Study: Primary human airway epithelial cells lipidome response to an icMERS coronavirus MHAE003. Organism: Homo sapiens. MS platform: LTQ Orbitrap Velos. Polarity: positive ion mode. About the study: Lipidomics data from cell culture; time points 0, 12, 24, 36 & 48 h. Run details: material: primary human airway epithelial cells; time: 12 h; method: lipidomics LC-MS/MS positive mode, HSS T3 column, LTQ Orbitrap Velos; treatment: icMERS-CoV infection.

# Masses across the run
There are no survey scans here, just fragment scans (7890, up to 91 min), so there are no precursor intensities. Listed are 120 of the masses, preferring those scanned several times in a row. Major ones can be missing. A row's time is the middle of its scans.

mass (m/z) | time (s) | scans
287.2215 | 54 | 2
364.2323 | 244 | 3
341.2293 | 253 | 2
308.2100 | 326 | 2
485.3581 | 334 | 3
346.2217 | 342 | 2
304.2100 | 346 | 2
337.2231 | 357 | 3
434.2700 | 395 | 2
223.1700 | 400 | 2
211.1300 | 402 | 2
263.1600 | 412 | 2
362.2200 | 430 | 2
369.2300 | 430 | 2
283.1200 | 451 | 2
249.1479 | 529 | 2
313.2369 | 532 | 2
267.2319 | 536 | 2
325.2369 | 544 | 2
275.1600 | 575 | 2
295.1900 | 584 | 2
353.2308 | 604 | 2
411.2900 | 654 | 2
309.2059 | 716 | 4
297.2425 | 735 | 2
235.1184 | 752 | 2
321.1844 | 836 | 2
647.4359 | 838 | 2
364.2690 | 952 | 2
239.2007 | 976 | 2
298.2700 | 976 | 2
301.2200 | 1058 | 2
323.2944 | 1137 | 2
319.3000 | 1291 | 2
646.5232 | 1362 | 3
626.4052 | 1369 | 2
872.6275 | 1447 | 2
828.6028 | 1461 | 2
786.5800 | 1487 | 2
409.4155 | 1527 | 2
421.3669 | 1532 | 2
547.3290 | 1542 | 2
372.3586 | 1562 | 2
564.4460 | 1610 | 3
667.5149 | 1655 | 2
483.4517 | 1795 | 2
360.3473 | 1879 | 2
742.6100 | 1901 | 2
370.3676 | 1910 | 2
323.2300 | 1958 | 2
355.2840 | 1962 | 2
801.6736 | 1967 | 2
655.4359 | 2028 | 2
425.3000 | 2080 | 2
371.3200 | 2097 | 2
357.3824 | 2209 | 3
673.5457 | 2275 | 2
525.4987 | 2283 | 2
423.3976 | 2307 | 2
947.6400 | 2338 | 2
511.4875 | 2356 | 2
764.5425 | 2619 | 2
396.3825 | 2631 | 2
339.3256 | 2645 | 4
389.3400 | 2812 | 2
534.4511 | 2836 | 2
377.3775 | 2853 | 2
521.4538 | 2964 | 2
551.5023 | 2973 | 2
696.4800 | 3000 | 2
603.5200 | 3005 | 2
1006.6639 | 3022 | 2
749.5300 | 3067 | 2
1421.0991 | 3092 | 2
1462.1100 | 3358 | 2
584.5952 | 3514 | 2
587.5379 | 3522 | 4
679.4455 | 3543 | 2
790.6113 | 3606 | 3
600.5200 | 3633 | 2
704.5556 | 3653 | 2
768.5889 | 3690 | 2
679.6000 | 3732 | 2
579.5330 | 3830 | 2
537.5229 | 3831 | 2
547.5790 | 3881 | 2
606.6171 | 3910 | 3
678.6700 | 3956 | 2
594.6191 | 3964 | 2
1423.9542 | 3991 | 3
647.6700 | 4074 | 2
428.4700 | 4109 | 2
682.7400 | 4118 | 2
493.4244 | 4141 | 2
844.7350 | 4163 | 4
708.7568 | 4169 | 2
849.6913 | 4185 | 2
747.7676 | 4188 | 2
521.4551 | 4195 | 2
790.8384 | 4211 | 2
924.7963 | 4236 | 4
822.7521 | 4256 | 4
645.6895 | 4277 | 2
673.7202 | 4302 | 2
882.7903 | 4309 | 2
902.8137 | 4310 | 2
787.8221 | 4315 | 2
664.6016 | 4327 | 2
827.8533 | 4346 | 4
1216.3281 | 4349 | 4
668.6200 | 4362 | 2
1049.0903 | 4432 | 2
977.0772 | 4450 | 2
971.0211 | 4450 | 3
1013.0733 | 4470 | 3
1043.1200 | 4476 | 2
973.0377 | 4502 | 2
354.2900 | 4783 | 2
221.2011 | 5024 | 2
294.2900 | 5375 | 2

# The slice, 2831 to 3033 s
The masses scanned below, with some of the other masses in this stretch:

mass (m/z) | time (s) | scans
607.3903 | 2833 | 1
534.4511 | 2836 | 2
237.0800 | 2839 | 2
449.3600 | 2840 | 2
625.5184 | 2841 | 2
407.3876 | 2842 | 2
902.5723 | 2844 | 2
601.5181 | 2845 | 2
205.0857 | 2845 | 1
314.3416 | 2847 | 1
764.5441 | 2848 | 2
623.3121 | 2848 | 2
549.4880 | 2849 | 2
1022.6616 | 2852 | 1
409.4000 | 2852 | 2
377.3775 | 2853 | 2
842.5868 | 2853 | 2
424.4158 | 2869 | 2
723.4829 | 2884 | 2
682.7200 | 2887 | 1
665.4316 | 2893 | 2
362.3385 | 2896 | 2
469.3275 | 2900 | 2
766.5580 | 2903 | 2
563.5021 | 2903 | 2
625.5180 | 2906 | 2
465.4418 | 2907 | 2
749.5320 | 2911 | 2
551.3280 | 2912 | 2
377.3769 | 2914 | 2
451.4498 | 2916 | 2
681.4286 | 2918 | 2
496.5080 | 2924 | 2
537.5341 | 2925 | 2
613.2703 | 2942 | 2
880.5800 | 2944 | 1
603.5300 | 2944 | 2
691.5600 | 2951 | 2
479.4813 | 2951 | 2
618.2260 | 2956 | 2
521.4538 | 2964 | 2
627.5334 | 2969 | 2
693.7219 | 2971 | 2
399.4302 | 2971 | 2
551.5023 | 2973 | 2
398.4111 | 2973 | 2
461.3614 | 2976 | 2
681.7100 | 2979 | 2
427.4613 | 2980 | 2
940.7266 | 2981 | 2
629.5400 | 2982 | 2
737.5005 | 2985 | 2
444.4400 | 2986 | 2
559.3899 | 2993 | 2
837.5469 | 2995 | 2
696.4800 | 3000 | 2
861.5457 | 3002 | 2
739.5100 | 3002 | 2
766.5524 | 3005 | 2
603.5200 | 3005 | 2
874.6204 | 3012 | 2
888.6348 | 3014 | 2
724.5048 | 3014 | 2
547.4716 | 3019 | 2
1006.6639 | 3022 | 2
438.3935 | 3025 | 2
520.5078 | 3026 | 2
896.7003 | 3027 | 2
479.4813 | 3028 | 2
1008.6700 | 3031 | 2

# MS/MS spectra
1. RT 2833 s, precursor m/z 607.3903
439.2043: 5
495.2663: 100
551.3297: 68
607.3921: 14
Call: Tentative composition C38H56O4P+. (p = 0.70).
Chance of each structure for C38H55O4P [M+H]+: 0.14 CC(C)(C)c1ccc(OP(=O)(Oc2ccc(C(C)(C)C)cc2C(C)(C)C)Oc2ccc(C(C)(C)C)cc2C(C)(C)C)cc1 (in silico) | 0.86 something else
Annotated peaks: 439.2043 = C26H32O4P+ (C12H24 lost) | 495.2663 = C30H40O4P+ (C8H16 lost) | 551.3297 = C34H48O4P+ (C4H8 lost) | 607.3921 = C38H56O4P+ precursor

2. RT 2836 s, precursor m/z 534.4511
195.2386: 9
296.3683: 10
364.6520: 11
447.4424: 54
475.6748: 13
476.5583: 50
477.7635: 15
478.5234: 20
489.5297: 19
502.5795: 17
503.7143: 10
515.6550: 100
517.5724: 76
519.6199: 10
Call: Tentative composition C33H60NO4+. A better scan would help confirm this.

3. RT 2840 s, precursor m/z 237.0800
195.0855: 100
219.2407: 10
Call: Tentative composition C10H13N4OS+. Much of the strong signal is not assigned to this ion.

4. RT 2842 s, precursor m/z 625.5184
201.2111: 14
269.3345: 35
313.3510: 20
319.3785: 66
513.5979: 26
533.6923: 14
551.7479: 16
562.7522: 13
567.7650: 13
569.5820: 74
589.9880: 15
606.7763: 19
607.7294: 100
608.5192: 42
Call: Reads as inorganic or metal-containing ion. (p = 0.65)

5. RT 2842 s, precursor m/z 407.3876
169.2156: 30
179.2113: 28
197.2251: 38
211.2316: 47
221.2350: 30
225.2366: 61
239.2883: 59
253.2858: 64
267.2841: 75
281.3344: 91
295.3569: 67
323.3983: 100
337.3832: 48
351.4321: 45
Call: The ion is C27H51O2+. A better scan would help confirm this. Much of the strong signal is not assigned to this ion.

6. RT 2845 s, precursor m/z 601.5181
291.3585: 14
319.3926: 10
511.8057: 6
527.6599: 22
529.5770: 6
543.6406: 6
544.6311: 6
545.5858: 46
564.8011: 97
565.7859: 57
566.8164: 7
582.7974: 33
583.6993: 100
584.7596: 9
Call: Reads as inorganic or metal-containing ion. (p = 0.65)

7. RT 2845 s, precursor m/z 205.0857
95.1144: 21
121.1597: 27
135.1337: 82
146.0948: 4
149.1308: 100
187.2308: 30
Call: Tentative composition C12H13O3+. A better scan would help confirm this. Much of the strong signal is not assigned to this ion.

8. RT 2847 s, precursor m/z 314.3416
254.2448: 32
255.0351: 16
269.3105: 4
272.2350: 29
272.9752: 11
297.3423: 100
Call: Tentative composition C20H44NO+. A better scan would help confirm this. Much of the strong signal is not assigned to this ion.

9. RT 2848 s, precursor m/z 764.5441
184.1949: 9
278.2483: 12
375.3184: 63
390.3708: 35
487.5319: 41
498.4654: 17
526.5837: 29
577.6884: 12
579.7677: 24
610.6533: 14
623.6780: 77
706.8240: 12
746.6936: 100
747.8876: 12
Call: Tentative composition C40H79NO10P+. A better scan would help confirm this. Much of the strong signal is not assigned to this ion.

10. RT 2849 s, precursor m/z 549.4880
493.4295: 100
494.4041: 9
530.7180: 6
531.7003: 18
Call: Tentative composition C35H65O4+. A better scan would help confirm this.

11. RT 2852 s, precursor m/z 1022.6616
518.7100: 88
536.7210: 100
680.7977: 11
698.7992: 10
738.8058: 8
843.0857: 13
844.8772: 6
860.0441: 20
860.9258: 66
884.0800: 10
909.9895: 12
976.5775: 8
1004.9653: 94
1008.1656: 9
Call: Tentative composition C52H96NO18+. A better scan would help confirm this.

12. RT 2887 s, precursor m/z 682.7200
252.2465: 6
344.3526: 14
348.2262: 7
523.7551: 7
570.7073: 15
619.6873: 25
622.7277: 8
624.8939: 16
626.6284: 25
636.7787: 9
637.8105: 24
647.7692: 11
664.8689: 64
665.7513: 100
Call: Reads as inorganic or metal-containing ion. (p = 0.65)

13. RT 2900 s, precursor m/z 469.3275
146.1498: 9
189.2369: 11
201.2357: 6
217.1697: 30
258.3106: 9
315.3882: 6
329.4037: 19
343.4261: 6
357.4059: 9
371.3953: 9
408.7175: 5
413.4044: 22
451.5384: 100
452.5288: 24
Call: Tentative composition C28H46NaO4+. Another ion of the same compound would help confirm this.

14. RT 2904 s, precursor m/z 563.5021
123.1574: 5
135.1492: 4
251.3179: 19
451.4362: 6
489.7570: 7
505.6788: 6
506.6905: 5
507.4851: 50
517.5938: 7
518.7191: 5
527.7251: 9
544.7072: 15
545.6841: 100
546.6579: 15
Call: Reads as inorganic or metal-containing ion. (p = 0.65)

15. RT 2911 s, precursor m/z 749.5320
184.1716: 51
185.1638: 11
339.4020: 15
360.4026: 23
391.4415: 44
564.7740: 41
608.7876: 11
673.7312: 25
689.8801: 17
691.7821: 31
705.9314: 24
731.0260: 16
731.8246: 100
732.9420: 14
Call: Tentative composition C40H78O10P+. Another ion of the same compound would help confirm this. Much of the strong signal is not assigned to this ion.

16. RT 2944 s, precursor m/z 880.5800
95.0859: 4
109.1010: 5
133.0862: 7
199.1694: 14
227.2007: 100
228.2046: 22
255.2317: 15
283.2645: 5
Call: By mass alone: 133.0862 C6H13O3+, 109.1010 C8H13+. No formula scored well. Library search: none.

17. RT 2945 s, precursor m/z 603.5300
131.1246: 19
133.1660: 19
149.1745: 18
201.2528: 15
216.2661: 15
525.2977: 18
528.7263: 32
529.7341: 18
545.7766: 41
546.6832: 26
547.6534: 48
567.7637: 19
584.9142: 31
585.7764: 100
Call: Reads as inorganic or metal-containing ion. (p = 0.65)

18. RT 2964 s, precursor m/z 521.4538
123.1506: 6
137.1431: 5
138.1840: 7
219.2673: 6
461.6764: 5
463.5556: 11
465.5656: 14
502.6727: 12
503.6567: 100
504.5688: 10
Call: The ion is C33H61O4+. A better scan would help confirm this.

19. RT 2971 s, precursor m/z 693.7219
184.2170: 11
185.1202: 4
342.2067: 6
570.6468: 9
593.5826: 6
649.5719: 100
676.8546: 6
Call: Reads as inorganic or metal-containing ion. (p = 0.65)

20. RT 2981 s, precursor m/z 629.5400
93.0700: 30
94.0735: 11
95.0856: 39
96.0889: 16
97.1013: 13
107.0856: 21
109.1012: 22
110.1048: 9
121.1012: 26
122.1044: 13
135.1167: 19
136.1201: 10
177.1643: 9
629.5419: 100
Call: By mass alone: 135.1167 C10H15+, 121.1012 C9H13+, 109.1012 C8H13+, 107.0856 C8H11+, 97.1013 C7H13+, 95.0856 C7H11+, 93.0700 C7H9+. No formula scored well. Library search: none.

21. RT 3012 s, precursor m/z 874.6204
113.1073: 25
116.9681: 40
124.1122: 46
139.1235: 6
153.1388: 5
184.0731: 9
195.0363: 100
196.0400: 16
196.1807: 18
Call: By mass alone: 139.1235 C8H15N2+, 124.1122 C8H14N+, 113.1073 C6H13N2+. No formula scored well. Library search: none.

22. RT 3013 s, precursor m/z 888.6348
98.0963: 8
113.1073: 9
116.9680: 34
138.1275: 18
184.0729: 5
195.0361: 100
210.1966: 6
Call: By mass alone: 138.1275 C9H16N+, 113.1073 C6H13N2+, 98.0963 C6H12N+. No formula scored well. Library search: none.

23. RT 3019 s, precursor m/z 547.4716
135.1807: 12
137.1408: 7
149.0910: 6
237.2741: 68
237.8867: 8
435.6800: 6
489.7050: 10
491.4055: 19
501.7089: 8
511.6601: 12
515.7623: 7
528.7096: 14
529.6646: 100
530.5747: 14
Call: The ion is C35H63O4+. A better scan would help confirm this.

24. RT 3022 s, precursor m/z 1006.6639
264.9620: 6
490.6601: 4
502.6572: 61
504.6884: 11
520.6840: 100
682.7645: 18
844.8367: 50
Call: The ion is C52H96NO17+. A better scan would help confirm this. Much of the strong signal is not assigned to this ion.

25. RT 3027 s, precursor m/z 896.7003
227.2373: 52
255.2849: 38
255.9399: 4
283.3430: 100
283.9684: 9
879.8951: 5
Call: Tentative composition C48H98NO13+. A better scan would help confirm this. Much of the strong signal is not assigned to this ion.

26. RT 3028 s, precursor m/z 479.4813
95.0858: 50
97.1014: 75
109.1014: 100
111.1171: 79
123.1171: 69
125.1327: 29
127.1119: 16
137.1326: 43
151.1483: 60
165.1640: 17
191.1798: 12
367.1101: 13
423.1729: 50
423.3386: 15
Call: Tentative formulas, best first: C32H63O2+ 0.76. If C32H63O2+: peaks explained: 191.1798 C14H23+, 165.1640 C12H21+, 151.1483 C11H19+, 137.1326 C10H17+, 127.1119 C8H15O+, 125.1327 C9H17+, 123.1171 C9H15+, 111.1171 C8H15+, 109.1014 C8H13+, 97.1014 C7H13+, 95.0858 C7H11+. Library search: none.

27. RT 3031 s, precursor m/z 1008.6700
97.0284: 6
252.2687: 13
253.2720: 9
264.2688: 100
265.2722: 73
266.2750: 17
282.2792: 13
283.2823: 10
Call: [M+H-H2O]+ of C52H97NO18; a weak lead is iGb3Cer d18:1/16:0, CCCCCCCCCCCCCC=CC(O)C(COC1OC(CO)C(OC2OC(CO)C(O)C(OC3OC(CO)C(O)C(O)C3O)C2O)C(O)C1O)NC(=O)CCCCCCCCCCCCCCC or something close to it. What was isolated is the M+2 isotope of that ion. (p = 0.51)

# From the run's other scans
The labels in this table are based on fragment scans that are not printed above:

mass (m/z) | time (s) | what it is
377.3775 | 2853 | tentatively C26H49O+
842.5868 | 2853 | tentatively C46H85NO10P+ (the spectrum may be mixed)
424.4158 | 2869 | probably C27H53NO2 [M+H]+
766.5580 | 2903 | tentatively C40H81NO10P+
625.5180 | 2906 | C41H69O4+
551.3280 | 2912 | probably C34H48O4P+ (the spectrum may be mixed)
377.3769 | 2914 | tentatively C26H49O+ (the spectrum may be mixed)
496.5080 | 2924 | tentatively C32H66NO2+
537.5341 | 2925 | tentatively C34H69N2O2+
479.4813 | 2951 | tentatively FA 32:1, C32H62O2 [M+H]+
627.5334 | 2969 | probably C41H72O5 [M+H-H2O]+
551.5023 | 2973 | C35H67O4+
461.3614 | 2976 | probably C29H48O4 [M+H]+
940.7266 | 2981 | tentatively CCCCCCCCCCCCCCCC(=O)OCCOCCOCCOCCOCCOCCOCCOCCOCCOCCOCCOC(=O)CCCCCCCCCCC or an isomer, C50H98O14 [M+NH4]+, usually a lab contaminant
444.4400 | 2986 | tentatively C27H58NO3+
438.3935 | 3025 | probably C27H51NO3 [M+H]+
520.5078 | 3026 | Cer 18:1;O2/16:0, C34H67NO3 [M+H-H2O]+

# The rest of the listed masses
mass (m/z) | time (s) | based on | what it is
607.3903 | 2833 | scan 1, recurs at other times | tentatively C38H56O4P+ (perhaps background, or a peak's tail)
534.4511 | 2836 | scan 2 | tentatively C33H60NO4+
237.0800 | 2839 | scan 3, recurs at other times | tentatively C10H13N4OS+ (the spectrum may be mixed) (perhaps background, or a peak's tail)
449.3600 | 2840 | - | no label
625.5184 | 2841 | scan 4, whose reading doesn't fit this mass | no label
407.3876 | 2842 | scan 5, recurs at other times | probably C27H51O2+ (the spectrum may be mixed) (perhaps background, or a peak's tail)
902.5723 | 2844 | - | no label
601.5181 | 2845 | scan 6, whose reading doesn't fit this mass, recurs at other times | no label (perhaps background, or a peak's tail)
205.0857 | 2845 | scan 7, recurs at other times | tentatively C12H13O3+ (the spectrum may be mixed) (perhaps background, or a peak's tail)
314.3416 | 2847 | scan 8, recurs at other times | tentatively C20H44NO+ (the spectrum may be mixed) (perhaps background, or a peak's tail)
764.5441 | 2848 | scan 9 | tentatively C40H79NO10P+ (the spectrum may be mixed)
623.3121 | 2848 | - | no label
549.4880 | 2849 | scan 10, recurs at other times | tentatively C35H65O4+ (perhaps background, or a peak's tail)
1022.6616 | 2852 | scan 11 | tentatively C52H96NO18+
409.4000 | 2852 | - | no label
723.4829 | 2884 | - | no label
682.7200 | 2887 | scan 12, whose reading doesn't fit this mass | no label
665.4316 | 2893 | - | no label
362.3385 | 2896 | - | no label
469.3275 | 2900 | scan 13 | tentatively C28H46NaO4+
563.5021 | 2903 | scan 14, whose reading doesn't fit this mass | no label
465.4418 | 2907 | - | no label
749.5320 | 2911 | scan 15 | tentatively C40H78O10P+ (the spectrum may be mixed)
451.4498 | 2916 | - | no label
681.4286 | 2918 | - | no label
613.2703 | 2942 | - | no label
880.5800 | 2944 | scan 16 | no label
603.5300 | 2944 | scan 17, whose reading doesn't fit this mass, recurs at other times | no label (perhaps background, or a peak's tail)
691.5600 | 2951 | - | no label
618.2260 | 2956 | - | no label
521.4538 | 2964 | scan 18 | probably C33H61O4+
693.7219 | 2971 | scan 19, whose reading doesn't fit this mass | no label
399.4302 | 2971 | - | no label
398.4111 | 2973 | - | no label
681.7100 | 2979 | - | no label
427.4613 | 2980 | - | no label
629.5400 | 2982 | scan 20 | no label
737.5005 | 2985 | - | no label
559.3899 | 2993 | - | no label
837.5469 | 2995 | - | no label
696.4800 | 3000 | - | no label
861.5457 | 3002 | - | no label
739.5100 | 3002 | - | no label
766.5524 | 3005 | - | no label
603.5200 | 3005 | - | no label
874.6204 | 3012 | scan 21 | no label
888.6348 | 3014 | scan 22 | no label
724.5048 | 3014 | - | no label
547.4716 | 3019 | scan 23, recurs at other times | probably C35H63O4+ (perhaps background, or a peak's tail)
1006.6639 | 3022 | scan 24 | probably C52H96NO17+ (the spectrum may be mixed)
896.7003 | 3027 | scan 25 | tentatively C48H98NO13+ (the spectrum may be mixed)
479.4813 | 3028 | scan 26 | no label
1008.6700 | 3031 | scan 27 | perhaps an isotope peak of C52H96NO17+